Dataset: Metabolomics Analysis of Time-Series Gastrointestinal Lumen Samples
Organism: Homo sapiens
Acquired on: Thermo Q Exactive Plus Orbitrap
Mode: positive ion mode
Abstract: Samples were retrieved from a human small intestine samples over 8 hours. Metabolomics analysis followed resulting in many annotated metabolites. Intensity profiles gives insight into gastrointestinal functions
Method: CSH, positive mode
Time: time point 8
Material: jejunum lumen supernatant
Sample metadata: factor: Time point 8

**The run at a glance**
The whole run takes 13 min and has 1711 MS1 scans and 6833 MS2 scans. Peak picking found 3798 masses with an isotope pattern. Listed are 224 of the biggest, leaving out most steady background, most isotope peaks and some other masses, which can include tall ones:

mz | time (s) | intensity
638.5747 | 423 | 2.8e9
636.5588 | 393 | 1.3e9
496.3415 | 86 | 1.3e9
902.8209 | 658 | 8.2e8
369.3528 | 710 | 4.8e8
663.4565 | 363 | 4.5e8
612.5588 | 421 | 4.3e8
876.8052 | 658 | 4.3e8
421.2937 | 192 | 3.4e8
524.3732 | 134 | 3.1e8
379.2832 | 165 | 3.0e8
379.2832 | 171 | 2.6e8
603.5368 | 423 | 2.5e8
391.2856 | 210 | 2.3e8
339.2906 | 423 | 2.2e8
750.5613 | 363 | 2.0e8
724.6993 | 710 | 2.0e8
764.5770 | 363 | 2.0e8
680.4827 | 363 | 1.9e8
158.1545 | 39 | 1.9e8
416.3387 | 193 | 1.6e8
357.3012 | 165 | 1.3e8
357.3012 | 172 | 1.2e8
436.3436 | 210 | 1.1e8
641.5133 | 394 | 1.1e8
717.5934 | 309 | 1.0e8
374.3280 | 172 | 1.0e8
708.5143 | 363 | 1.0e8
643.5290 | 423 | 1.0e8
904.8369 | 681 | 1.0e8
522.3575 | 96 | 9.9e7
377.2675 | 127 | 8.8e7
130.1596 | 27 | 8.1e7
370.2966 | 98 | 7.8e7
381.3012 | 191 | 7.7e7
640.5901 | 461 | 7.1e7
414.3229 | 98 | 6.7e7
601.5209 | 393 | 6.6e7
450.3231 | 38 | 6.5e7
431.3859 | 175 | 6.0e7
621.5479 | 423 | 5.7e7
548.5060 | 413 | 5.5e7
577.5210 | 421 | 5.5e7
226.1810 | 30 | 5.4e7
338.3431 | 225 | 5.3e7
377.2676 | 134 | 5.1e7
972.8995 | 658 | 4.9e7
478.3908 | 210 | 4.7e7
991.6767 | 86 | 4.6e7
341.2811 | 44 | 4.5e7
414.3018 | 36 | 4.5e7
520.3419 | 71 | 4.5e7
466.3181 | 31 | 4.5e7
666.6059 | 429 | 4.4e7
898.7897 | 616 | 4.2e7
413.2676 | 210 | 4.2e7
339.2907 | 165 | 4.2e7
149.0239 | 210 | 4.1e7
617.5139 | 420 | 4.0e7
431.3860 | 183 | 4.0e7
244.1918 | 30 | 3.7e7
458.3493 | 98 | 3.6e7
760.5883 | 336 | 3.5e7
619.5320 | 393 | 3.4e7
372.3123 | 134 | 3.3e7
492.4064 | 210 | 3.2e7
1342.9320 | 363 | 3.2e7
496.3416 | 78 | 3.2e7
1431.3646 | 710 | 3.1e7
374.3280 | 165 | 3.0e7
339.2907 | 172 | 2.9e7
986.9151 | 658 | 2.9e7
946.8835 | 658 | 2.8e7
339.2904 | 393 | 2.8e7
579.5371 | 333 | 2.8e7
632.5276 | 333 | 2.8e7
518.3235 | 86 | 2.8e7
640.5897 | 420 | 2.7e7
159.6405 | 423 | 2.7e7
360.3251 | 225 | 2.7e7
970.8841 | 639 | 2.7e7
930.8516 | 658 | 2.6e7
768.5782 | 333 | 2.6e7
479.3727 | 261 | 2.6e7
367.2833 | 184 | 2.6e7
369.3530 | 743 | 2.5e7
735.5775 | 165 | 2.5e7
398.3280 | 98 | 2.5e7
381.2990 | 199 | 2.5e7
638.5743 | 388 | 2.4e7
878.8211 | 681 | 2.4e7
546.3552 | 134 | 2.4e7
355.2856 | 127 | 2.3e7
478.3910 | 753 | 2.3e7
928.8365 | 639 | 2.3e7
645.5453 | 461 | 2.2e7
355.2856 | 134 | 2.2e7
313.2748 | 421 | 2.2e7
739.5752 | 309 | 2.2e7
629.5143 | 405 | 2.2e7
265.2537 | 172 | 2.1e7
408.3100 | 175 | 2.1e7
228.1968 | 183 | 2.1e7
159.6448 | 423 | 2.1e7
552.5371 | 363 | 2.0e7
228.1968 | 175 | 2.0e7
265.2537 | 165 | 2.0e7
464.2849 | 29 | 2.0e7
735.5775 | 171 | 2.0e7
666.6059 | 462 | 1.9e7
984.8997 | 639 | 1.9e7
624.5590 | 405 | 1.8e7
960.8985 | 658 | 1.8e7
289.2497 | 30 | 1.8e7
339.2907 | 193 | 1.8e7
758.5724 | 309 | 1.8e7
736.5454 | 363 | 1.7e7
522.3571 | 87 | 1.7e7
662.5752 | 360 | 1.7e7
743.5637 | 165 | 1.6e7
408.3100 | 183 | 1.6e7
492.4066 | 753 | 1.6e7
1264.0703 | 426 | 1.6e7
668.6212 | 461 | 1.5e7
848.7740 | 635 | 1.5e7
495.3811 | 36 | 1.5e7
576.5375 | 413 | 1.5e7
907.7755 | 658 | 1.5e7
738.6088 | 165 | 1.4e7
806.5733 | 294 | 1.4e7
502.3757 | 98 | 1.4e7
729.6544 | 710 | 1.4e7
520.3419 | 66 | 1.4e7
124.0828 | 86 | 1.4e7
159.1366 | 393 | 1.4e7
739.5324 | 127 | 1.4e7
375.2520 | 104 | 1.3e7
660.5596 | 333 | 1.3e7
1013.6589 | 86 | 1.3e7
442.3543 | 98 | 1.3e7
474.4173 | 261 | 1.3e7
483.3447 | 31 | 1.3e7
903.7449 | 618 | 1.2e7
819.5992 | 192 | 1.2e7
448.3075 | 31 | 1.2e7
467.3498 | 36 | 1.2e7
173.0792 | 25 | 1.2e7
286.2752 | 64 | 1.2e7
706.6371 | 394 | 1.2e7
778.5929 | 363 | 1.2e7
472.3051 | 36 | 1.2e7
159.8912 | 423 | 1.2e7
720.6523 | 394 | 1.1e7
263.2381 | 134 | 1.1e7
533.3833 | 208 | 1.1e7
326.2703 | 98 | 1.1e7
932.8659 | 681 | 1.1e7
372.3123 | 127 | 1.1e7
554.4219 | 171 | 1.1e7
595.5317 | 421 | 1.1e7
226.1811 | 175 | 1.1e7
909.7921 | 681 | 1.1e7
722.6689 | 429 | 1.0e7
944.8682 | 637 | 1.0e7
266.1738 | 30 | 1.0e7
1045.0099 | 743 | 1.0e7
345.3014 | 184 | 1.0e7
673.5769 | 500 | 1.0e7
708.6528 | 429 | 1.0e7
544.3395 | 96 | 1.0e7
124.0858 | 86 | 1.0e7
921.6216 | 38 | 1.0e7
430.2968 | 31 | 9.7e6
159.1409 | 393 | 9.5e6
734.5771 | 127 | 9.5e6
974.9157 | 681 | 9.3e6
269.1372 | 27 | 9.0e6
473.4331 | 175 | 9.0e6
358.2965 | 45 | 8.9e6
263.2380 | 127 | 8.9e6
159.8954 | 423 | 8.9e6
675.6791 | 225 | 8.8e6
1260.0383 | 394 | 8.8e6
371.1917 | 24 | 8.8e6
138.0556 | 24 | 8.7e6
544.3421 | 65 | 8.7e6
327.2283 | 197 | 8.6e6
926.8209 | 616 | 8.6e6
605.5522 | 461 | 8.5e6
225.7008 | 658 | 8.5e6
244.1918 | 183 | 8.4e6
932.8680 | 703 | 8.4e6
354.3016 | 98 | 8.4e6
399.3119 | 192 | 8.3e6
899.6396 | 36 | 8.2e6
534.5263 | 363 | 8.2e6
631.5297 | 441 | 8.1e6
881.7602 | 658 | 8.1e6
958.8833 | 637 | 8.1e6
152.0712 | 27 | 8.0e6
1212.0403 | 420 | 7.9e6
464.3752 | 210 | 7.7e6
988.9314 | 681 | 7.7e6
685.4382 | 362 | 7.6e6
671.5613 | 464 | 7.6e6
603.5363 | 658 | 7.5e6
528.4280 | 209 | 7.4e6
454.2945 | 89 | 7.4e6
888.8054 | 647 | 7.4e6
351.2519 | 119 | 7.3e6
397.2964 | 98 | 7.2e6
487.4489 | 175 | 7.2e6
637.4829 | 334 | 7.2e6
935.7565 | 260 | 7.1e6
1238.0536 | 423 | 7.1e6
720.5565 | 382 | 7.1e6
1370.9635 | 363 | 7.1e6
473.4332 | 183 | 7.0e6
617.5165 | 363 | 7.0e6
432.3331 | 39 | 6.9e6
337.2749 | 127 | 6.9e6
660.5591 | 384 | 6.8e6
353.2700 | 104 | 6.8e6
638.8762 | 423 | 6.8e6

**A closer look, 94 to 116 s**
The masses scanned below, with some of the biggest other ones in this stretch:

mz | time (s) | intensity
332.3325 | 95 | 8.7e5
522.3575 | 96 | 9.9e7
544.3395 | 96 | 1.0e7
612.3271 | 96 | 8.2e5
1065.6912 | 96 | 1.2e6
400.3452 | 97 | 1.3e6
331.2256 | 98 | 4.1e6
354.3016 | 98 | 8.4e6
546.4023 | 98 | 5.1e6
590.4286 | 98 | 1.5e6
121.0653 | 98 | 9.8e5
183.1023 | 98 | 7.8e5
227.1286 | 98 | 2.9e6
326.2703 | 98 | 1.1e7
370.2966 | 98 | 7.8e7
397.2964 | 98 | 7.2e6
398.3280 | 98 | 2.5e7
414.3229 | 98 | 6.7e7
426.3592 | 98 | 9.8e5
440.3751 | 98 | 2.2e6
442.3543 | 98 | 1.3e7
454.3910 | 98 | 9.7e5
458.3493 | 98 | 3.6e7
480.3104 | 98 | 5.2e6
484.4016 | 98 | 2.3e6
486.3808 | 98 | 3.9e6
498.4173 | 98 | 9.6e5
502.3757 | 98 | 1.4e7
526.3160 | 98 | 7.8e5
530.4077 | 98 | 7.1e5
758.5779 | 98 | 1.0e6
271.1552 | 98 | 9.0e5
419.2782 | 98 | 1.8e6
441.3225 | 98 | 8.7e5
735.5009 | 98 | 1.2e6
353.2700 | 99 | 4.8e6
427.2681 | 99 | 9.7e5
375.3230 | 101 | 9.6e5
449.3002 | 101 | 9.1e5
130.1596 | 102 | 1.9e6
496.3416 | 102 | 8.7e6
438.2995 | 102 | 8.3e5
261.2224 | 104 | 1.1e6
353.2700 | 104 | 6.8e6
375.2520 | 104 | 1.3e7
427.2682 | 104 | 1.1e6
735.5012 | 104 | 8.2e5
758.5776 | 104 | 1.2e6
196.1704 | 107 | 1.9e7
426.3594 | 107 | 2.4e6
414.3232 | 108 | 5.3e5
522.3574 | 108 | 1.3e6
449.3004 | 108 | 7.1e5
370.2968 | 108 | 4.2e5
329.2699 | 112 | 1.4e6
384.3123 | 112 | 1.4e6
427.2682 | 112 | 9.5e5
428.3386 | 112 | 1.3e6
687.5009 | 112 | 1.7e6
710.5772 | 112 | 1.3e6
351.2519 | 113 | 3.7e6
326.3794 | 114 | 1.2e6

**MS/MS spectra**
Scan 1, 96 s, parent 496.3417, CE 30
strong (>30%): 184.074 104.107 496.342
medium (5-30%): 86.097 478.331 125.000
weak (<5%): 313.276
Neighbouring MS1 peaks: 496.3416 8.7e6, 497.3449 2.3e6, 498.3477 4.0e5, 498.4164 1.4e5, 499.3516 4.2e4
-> [M+H]+ of LPC 16:0, C24H50NO7P (rule-based lipid annotation).
Peak assignments:
- m/z 496.342 C24H51NO7P+ precursor
- m/z 478.331 C24H49NO6P+
- m/z 184.074 C5H15NO4P+
- m/z 125.000 C2H6O4P+
- m/z 104.107 C5H14NO+
- m/z 86.097 C5H12N+

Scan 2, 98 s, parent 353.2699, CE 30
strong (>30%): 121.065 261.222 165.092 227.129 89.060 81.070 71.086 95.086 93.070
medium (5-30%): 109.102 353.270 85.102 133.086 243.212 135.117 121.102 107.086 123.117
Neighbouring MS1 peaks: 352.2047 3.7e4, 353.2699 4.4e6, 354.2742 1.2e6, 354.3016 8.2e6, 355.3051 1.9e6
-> C21H37O4+; most likely C21H36O4 as [M+H]+. No structure assigned. (p = 0.98).
Structure candidates for C21H36O4 [M+H]+, most likely first:
- 2-[2-[2-(4-nonylphenoxy)ethoxy]ethoxy]ethanol, CCCCCCCCCc1ccc(OCCOCCOCCO)cc1: 20%
- something else: 80%
Peak assignments:
- m/z 353.270 C21H37O4+ precursor
- m/z 261.222 C18H29O+
- m/z 243.212 C18H27+
- m/z 227.129 C12H19O4+
- m/z 165.092 C10H13O2+
- m/z 135.117 C10H15+
- m/z 123.117 C9H15+
- m/z 121.102 C9H13+
- m/z 121.065 C8H9O+
- m/z 109.102 C8H13+
- m/z 107.086 C8H11+
- m/z 95.086 C7H11+
- m/z 93.070 C7H9+
- m/z 85.102 C6H13+
- m/z 81.070 C6H9+
- m/z 71.086 C5H11+

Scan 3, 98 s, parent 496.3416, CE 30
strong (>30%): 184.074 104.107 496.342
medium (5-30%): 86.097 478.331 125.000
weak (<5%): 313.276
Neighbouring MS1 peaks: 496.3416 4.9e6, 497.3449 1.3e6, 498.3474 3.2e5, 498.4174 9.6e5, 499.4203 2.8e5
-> lysophosphatidylcholine; LPC 16:0; C24H50NO7P; [M+H]+. Branching and the place of the chain on the backbone are not determined.
Peak assignments:
- m/z 496.342 C24H51NO7P+ precursor
- m/z 478.331 C24H49NO6P+
- m/z 184.074 C5H15NO4P+
- m/z 125.000 C2H6O4P+
- m/z 104.107 C5H14NO+
- m/z 86.097 C5H12N+

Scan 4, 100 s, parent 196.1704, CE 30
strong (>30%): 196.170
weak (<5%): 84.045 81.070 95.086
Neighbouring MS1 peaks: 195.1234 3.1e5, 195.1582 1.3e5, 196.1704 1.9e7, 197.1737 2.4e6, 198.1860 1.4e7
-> The ion is C12H22NO+. (p = 1.00).
Peak assignments:
- m/z 196.170 C12H22NO+ precursor
- m/z 95.086 C7H11+
- m/z 84.045 C4H6NO+
- m/z 81.070 C6H9+

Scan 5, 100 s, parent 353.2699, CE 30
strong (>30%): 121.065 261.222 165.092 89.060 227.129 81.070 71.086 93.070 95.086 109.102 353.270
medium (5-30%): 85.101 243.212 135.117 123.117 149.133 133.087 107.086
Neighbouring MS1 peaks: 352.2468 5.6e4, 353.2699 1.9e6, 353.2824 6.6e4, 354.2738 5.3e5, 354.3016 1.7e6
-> C21H37O4+; most likely C21H36O4 as [M+H]+. No structure assigned. (p = 0.97).
Structure candidates for C21H36O4 [M+H]+, most likely first:
- 2-[2-[2-(4-nonylphenoxy)ethoxy]ethoxy]ethanol, CCCCCCCCCc1ccc(OCCOCCOCCO)cc1: 20%
- something else: 80%
Peak assignments:
- m/z 353.270 C21H37O4+ precursor
- m/z 261.222 C18H29O+
- m/z 243.212 C18H27+
- m/z 227.129 C12H19O4+
- m/z 165.092 C10H13O2+
- m/z 149.133 C11H17+
- m/z 135.117 C10H15+
- m/z 123.117 C9H15+
- m/z 121.065 C8H9O+
- m/z 109.102 C8H13+
- m/z 107.086 C8H11+
- m/z 95.086 C7H11+
- m/z 93.070 C7H9+
- m/z 85.101 C6H13+
- m/z 81.070 C6H9+
- m/z 71.086 C5H11+

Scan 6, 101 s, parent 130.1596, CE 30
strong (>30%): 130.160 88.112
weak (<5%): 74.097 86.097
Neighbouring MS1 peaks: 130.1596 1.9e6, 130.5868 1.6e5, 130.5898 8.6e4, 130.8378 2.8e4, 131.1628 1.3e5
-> The ion is C8H20N+. (p = 1.00). Class: Organonitrogen compounds.
Peak assignments:
- m/z 130.160 C8H20N+ precursor
- m/z 88.112 C5H14N+
- m/z 74.097 C4H12N+

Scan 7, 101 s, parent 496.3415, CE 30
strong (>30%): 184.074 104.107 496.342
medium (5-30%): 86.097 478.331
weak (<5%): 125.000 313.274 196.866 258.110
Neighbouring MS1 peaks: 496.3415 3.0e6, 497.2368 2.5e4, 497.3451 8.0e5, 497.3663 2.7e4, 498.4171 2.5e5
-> Level 3: LPC 16:0 | C24H50NO7P | [M+H]+.
Peak assignments:
- m/z 496.342 C24H51NO7P+ precursor
- m/z 478.331 C24H49NO6P+
- m/z 184.074 C5H15NO4P+
- m/z 125.000 C2H6O4P+
- m/z 104.107 C5H14NO+
- m/z 86.097 C5H12N+

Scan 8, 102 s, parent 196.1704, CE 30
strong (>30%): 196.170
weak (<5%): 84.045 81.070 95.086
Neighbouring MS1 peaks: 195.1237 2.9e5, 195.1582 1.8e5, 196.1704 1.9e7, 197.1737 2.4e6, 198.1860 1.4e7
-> The ion is C12H22NO+. (p = 1.00).
Peak assignments:
- m/z 196.170 C12H22NO+ precursor
- m/z 95.086 C7H11+
- m/z 84.045 C4H6NO+
- m/z 81.070 C6H9+

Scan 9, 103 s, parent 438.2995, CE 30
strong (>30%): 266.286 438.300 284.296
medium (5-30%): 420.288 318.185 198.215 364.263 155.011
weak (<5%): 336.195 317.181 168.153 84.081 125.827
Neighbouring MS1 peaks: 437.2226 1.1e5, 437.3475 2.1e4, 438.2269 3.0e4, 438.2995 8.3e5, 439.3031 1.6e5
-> Level 3: C21H44NO6P | [M+H]+ | LPE O-16:1 or isomer. (ether lysophosphatidylethanolamine).
Peak assignments:
- m/z 438.300 C21H45NO6P+ precursor
- m/z 420.288 C21H43NO5P+
- m/z 364.263 C18H39NO4P+
- m/z 284.296 C18H38NO+
- m/z 266.286 C18H36N+
- m/z 155.011 C3H8O5P+
- m/z 84.081 C5H10N+

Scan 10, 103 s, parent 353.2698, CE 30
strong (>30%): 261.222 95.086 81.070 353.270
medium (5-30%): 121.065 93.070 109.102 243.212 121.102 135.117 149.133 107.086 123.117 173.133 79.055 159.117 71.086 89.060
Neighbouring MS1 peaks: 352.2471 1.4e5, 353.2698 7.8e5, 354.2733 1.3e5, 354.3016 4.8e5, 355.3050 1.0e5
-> Lipid MG 18:3 (C21H36O4, [M+H]+); chains and positions are not fixed. (p = 0.91).
Peak assignments:
- m/z 353.270 C21H37O4+ precursor
- m/z 261.222 C18H29O+
- m/z 243.212 C18H27+
- m/z 173.133 C13H17+
- m/z 159.117 C12H15+
- m/z 149.133 C11H17+
- m/z 135.117 C10H15+
- m/z 123.117 C9H15+
- m/z 121.102 C9H13+
- m/z 121.065 C8H9O+
- m/z 109.102 C8H13+
- m/z 107.086 C8H11+
- m/z 95.086 C7H11+
- m/z 93.070 C7H9+
- m/z 81.070 C6H9+
- m/z 79.055 C6H7+
- m/z 71.086 C5H11+

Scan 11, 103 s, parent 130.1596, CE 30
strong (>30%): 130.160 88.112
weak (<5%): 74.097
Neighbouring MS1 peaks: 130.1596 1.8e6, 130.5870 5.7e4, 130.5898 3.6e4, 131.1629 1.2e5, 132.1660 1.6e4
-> The ion is C8H20N+. (p = 1.00). Class: Organonitrogen compounds.
Peak assignments:
- m/z 130.160 C8H20N+ precursor
- m/z 88.112 C5H14N+
- m/z 74.097 C4H12N+

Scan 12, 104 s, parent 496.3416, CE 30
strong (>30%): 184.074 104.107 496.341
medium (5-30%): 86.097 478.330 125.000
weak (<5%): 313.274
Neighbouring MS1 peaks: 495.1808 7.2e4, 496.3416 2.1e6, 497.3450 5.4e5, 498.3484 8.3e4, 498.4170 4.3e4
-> Level 3: LPC 16:0 | C24H50NO7P | [M+H]+.
Peak assignments:
- m/z 496.341 C24H51NO7P+ precursor
- m/z 478.330 C24H49NO6P+
- m/z 184.074 C5H15NO4P+
- m/z 125.000 C2H6O4P+
- m/z 104.107 C5H14NO+
- m/z 86.097 C5H12N+

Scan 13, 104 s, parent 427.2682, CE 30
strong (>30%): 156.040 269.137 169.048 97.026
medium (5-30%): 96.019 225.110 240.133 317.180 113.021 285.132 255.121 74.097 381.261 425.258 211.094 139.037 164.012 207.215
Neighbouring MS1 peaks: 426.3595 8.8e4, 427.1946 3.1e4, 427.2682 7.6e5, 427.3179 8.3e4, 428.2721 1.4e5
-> C21H40NaO7+; most likely C21H40O7 as [M+Na]+. No structure assigned. (p = 0.72).
Peak assignments:
- m/z 285.132 C12H22NaO6+
- m/z 269.137 C12H22NaO5+
- m/z 255.121 C11H20NaO5+
- m/z 225.110 C10H18NaO4+
- m/z 211.094 C9H16NaO4+
- m/z 169.048 C6H10NaO4+
- m/z 139.037 C5H8NaO3+
- m/z 113.021 C3H6NaO3+
- m/z 97.026 C3H6NaO2+

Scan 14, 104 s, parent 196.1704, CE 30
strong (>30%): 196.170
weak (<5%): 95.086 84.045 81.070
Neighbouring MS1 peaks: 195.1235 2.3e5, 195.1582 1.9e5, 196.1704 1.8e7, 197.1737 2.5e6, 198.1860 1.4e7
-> The ion is C12H22NO+. (p = 1.00).
Peak assignments:
- m/z 196.170 C12H22NO+ precursor
- m/z 95.086 C7H11+
- m/z 84.045 C4H6NO+
- m/z 81.070 C6H9+

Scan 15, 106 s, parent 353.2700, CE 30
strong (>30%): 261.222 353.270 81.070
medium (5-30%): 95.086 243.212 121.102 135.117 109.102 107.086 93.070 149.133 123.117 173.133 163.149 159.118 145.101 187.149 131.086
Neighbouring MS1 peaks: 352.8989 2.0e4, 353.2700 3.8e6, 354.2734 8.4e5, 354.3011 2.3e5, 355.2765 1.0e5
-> Lipid MG 18:3 (C21H36O4, [M+H]+); chains and positions are not fixed. (p = 0.92).
Peak assignments:
- m/z 353.270 C21H37O4+ precursor
- m/z 261.222 C18H29O+
- m/z 243.212 C18H27+
- m/z 187.149 C14H19+
- m/z 173.133 C13H17+
- m/z 163.149 C12H19+
- m/z 159.118 C12H15+
- m/z 149.133 C11H17+
- m/z 145.101 C11H13+
- m/z 135.117 C10H15+
- m/z 131.086 C10H11+
- m/z 123.117 C9H15+
- m/z 121.102 C9H13+
- m/z 109.102 C8H13+
- m/z 107.086 C8H11+
- m/z 95.086 C7H11+
- m/z 93.070 C7H9+
- m/z 81.070 C6H9+

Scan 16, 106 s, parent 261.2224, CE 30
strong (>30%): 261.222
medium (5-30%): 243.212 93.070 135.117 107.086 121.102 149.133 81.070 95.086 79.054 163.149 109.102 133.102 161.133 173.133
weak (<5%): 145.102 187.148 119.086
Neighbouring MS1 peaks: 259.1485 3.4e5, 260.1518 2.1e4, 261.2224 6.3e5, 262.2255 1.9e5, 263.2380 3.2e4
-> Elutes with scan 10, whose fragments include this mass, so it may be a piece broken off in the ion source. Without that clue: The ion is C18H29O+. (p = 1.00). Class: Fatty Acyls.
Peak assignments:
- m/z 261.222 C18H29O+ precursor
- m/z 243.212 C18H27+
- m/z 187.148 C14H19+
- m/z 173.133 C13H17+
- m/z 163.149 C12H19+
- m/z 161.133 C12H17+
- m/z 149.133 C11H17+
- m/z 145.102 C11H13+
- m/z 135.117 C10H15+
- m/z 133.102 C10H13+
- m/z 121.102 C9H13+
- m/z 119.086 C9H11+
- m/z 109.102 C8H13+
- m/z 107.086 C8H11+
- m/z 95.086 C7H11+
- m/z 93.070 C7H9+
- m/z 81.070 C6H9+
- m/z 79.054 C6H7+

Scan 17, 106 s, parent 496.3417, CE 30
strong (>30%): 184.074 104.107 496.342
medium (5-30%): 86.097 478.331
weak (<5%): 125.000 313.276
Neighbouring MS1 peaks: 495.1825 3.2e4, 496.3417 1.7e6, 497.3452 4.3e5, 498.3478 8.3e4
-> LPC 16:0, C24H50NO7P, [M+H]+; lysophosphatidylcholine by its class-specific fragments.
Peak assignments:
- m/z 496.342 C24H51NO7P+ precursor
- m/z 478.331 C24H49NO6P+
- m/z 184.074 C5H15NO4P+
- m/z 125.000 C2H6O4P+
- m/z 104.107 C5H14NO+
- m/z 86.097 C5H12N+

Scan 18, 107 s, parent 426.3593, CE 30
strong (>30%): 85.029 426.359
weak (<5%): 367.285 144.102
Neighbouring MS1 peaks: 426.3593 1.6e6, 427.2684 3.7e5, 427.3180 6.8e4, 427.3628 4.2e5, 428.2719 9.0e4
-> The ion is C25H48NO4+. (p = 1.00). Class: Fatty Acyls.
Peak assignments:
- m/z 426.359 C25H48NO4+ precursor
- m/z 367.285 C22H39O4+
- m/z 85.029 C4H5O2+

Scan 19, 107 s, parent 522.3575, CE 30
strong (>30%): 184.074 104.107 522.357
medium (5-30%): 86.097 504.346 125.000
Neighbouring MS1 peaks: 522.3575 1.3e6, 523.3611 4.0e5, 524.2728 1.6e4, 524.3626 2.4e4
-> Fragments are those of a lysophosphatidylcholine. Mass fits LPC 18:1, C26H52NO7P, as [M+H]+.
Peak assignments:
- m/z 522.357 C26H53NO7P+ precursor
- m/z 504.346 C26H51NO6P+
- m/z 184.074 C5H15NO4P+
- m/z 125.000 C2H6O4P+
- m/z 104.107 C5H14NO+
- m/z 86.097 C5H12N+

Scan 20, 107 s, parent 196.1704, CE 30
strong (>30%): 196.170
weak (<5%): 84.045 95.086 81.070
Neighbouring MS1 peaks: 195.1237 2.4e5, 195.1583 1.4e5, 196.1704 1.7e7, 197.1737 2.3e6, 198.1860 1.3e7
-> The ion is C12H22NO+. (p = 1.00).
Peak assignments:
- m/z 196.170 C12H22NO+ precursor
- m/z 95.086 C7H11+
- m/z 84.045 C4H6NO+
- m/z 81.070 C6H9+

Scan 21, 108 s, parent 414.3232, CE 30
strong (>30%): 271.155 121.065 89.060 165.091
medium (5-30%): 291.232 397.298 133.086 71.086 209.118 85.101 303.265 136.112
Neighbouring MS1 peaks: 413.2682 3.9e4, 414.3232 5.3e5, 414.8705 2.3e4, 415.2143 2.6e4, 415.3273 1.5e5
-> The ion is C23H44NO5+. (p = 1.00).
Peak assignments:
- m/z 271.155 C14H23O5+
- m/z 209.118 C12H17O3+
- m/z 165.091 C10H13O2+
- m/z 121.065 C8H9O+
- m/z 85.101 C6H13+
- m/z 71.086 C5H11+

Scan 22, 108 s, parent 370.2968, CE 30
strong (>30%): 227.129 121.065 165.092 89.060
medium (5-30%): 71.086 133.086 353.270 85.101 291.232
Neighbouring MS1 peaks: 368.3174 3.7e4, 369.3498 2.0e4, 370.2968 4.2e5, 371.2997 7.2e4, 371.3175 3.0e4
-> C21H40NO4+; most likely C21H36O4 as [M+NH4]+. No structure assigned. (p = 0.96). Class: Phenol ethers.
Structure candidates for C21H36O4 [M+NH4]+, most likely first:
- CCCCCCC(C)(C)c1ccc(OCCOCCOCCO)cc1: 29%
- something else: 71%
Peak assignments:
- m/z 353.270 C21H37O4+
- m/z 291.232 C19H31O2+
- m/z 227.129 C12H19O4+
- m/z 165.092 C10H13O2+
- m/z 121.065 C8H9O+
- m/z 85.101 C6H13+
- m/z 71.086 C5H11+

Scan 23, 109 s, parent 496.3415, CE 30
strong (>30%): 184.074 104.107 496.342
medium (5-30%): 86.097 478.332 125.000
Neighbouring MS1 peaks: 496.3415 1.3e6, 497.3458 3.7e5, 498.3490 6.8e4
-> lysophosphatidylcholine; LPC 16:0; C24H50NO7P; [M+H]+. The spectrum gives chain length, not branching or attachment site.
Peak assignments:
- m/z 496.342 C24H51NO7P+ precursor
- m/z 478.332 C24H49NO6P+
- m/z 184.074 C5H15NO4P+
- m/z 125.000 C2H6O4P+
- m/z 104.107 C5H14NO+
- m/z 86.097 C5H12N+

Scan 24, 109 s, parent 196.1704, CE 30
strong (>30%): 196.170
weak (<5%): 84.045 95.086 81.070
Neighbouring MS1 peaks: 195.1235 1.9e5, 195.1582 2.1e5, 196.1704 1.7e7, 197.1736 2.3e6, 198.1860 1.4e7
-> The ion is C12H22NO+. (p = 1.00).
Peak assignments:
- m/z 196.170 C12H22NO+ precursor
- m/z 95.086 C7H11+
- m/z 84.045 C4H6NO+
- m/z 81.070 C6H9+

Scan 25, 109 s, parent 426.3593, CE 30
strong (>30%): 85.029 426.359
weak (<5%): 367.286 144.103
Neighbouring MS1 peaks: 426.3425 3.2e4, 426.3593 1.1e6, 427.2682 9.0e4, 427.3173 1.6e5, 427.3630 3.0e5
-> Fragments are those of a acylcarnitine. Mass fits CAR 18:1, C25H47NO4, as [M+H]+.
Peak assignments:
- m/z 426.359 C25H48NO4+ precursor
- m/z 85.029 C4H5O2+

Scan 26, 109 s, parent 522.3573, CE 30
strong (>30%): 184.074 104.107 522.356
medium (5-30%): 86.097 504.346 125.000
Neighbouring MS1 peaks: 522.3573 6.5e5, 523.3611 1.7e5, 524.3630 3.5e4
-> Lipid: LPC 18:1 (C26H52NO7P, [M+H]+).
Peak assignments:
- m/z 522.356 C26H53NO7P+ precursor
- m/z 504.346 C26H51NO6P+
- m/z 184.074 C5H15NO4P+
- m/z 125.000 C2H6O4P+
- m/z 104.107 C5H14NO+
- m/z 86.097 C5H12N+

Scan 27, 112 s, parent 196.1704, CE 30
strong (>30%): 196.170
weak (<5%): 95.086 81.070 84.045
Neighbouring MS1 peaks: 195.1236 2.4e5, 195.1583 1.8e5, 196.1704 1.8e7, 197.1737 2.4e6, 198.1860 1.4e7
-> The ion is C12H22NO+. (p = 1.00).
Peak assignments:
- m/z 196.170 C12H22NO+ precursor
- m/z 95.086 C7H11+
- m/z 84.045 C4H6NO+
- m/z 81.070 C6H9+

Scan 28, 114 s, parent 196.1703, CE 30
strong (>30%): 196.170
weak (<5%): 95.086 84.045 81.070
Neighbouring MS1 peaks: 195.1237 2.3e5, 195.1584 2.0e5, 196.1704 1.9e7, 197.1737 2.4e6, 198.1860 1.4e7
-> The ion is C12H22NO+. (p = 1.00).
Peak assignments:
- m/z 196.170 C12H22NO+ precursor
- m/z 95.086 C7H11+
- m/z 84.045 C4H6NO+
- m/z 81.070 C6H9+

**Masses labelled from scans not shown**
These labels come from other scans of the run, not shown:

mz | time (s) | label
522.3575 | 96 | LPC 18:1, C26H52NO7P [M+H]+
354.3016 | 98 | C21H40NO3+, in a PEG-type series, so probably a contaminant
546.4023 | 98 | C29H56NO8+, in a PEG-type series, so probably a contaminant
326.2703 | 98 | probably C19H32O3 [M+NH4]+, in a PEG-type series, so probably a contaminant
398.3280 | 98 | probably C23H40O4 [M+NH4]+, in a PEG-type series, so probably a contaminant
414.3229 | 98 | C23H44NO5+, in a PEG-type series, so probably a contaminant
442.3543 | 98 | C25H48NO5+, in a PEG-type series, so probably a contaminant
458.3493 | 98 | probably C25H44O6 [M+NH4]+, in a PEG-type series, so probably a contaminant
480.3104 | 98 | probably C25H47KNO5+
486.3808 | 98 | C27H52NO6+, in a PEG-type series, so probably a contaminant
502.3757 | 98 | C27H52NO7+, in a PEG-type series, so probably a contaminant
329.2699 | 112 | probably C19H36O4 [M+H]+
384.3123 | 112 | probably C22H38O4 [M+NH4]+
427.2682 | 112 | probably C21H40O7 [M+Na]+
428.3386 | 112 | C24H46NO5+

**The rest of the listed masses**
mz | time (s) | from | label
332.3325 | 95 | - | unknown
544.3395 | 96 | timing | probably [M+Na]+ of the molecule that gives 522.3575 (LPC 18:1)
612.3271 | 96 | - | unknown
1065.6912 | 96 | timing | probably [2M+Na]+ of the molecule that gives 522.3575 (LPC 18:1)
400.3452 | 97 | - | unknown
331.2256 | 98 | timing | probably [M+Na]+ of the molecule that gives 326.2703 (C19H32O3), in a PEG-type series, so probably a contaminant
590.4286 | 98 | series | probably a PEG-type polymer or detergent, one of a series with steps of C2H4O
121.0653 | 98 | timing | probably an in-source fragment of the molecule that gives 353.2700 (C21H36O4)
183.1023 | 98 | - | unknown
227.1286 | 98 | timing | probably an in-source fragment of the molecule that gives 353.2700 (C21H36O4)
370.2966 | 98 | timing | probably [M+NH4]+ of the molecule that gives 353.2700 (C21H36O4)
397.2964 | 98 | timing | probably [M+H]+ of the molecule that gives 414.3229 (C23H40O5), in a PEG-type series, so probably a contaminant
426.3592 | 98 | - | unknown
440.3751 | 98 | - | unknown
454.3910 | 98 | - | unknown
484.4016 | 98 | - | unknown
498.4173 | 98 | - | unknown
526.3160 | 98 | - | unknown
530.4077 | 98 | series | probably a PEG-type polymer or detergent, one of a series with steps of C2H4O
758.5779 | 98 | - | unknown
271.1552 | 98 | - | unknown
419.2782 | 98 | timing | probably [M+Na]+ of the molecule that gives 414.3229 (C23H40O5), in a PEG-type series, so probably a contaminant
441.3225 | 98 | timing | probably [M+H]+ of the molecule that gives 458.3493 (C25H44O6), in a PEG-type series, so probably a contaminant
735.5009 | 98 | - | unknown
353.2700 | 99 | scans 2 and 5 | probably C21H36O4 [M+H]+
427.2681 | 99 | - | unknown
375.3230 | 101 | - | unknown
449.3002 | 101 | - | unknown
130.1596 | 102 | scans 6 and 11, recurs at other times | C8H20N+ (perhaps background, or a peak's tail)
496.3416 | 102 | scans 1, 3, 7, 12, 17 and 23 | LPC 16:0, C24H50NO7P [M+H]+
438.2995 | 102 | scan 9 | tentatively LPE O-16:1 or an isomer, C21H44NO6P [M+H]+
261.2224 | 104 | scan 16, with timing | C18H29O+, probably an in-source fragment of the molecule that gives 353.2700 (MG 18:3)
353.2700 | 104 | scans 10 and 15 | MG 18:3, C21H36O4 [M+H]+
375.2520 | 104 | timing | probably [M+Na]+ of the molecule that gives 353.2700 (MG 18:3)
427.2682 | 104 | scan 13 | probably C21H40O7 [M+Na]+
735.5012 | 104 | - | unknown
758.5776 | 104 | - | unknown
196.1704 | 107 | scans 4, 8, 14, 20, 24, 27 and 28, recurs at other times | C12H22NO+ (perhaps background, or a peak's tail)
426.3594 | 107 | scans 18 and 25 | CAR 18:1, C25H47NO4 [M+H]+
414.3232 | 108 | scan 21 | C23H44NO5+
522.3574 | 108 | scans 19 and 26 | LPC 18:1, C26H52NO7P [M+H]+
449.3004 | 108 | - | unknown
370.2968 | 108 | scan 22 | probably C21H36O4 [M+NH4]+
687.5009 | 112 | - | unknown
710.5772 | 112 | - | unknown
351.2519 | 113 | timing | probably [M+Na]+ of the molecule that gives 329.2699 (C19H36O4)
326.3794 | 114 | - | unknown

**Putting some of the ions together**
- At 96 s, 3 masses probably come from one molecule, LPC 18:1 (C26H52NO7P): 522.3575 [M+H]+, 544.3395 [M+Na]+ and 1065.6912 [2M+Na]+.
- At 98 s, 2 masses probably come from one molecule, C25H44O6, in a PEG-type series, so probably a contaminant: 458.3493 [M+NH4]+ and 441.3225 [M+H]+.
- At 98 s, 2 masses probably come from one molecule, C19H32O3, in a PEG-type series, so probably a contaminant: 326.2703 [M+NH4]+ and 331.2256 [M+Na]+.
- At 98 s, 3 masses probably come from one molecule, C23H40O5, in a PEG-type series, so probably a contaminant: 414.3229 [M+NH4]+, 397.2964 [M+H]+ and 419.2782 [M+Na]+.
- At 99 s, 4 masses probably come from one molecule, C21H36O4: 353.2700 [M+H]+, 370.2966 [M+NH4]+, 121.0653 fragment and 227.1286 fragment.
- At 104 s, 3 masses probably come from one molecule, MG 18:3 (C21H36O4): 353.2700 [M+H]+, 375.2520 [M+Na]+ and 261.2224 fragment.
- At 112 s, 2 masses probably come from one molecule, C19H36O4: 329.2699 [M+H]+ and 351.2519 [M+Na]+.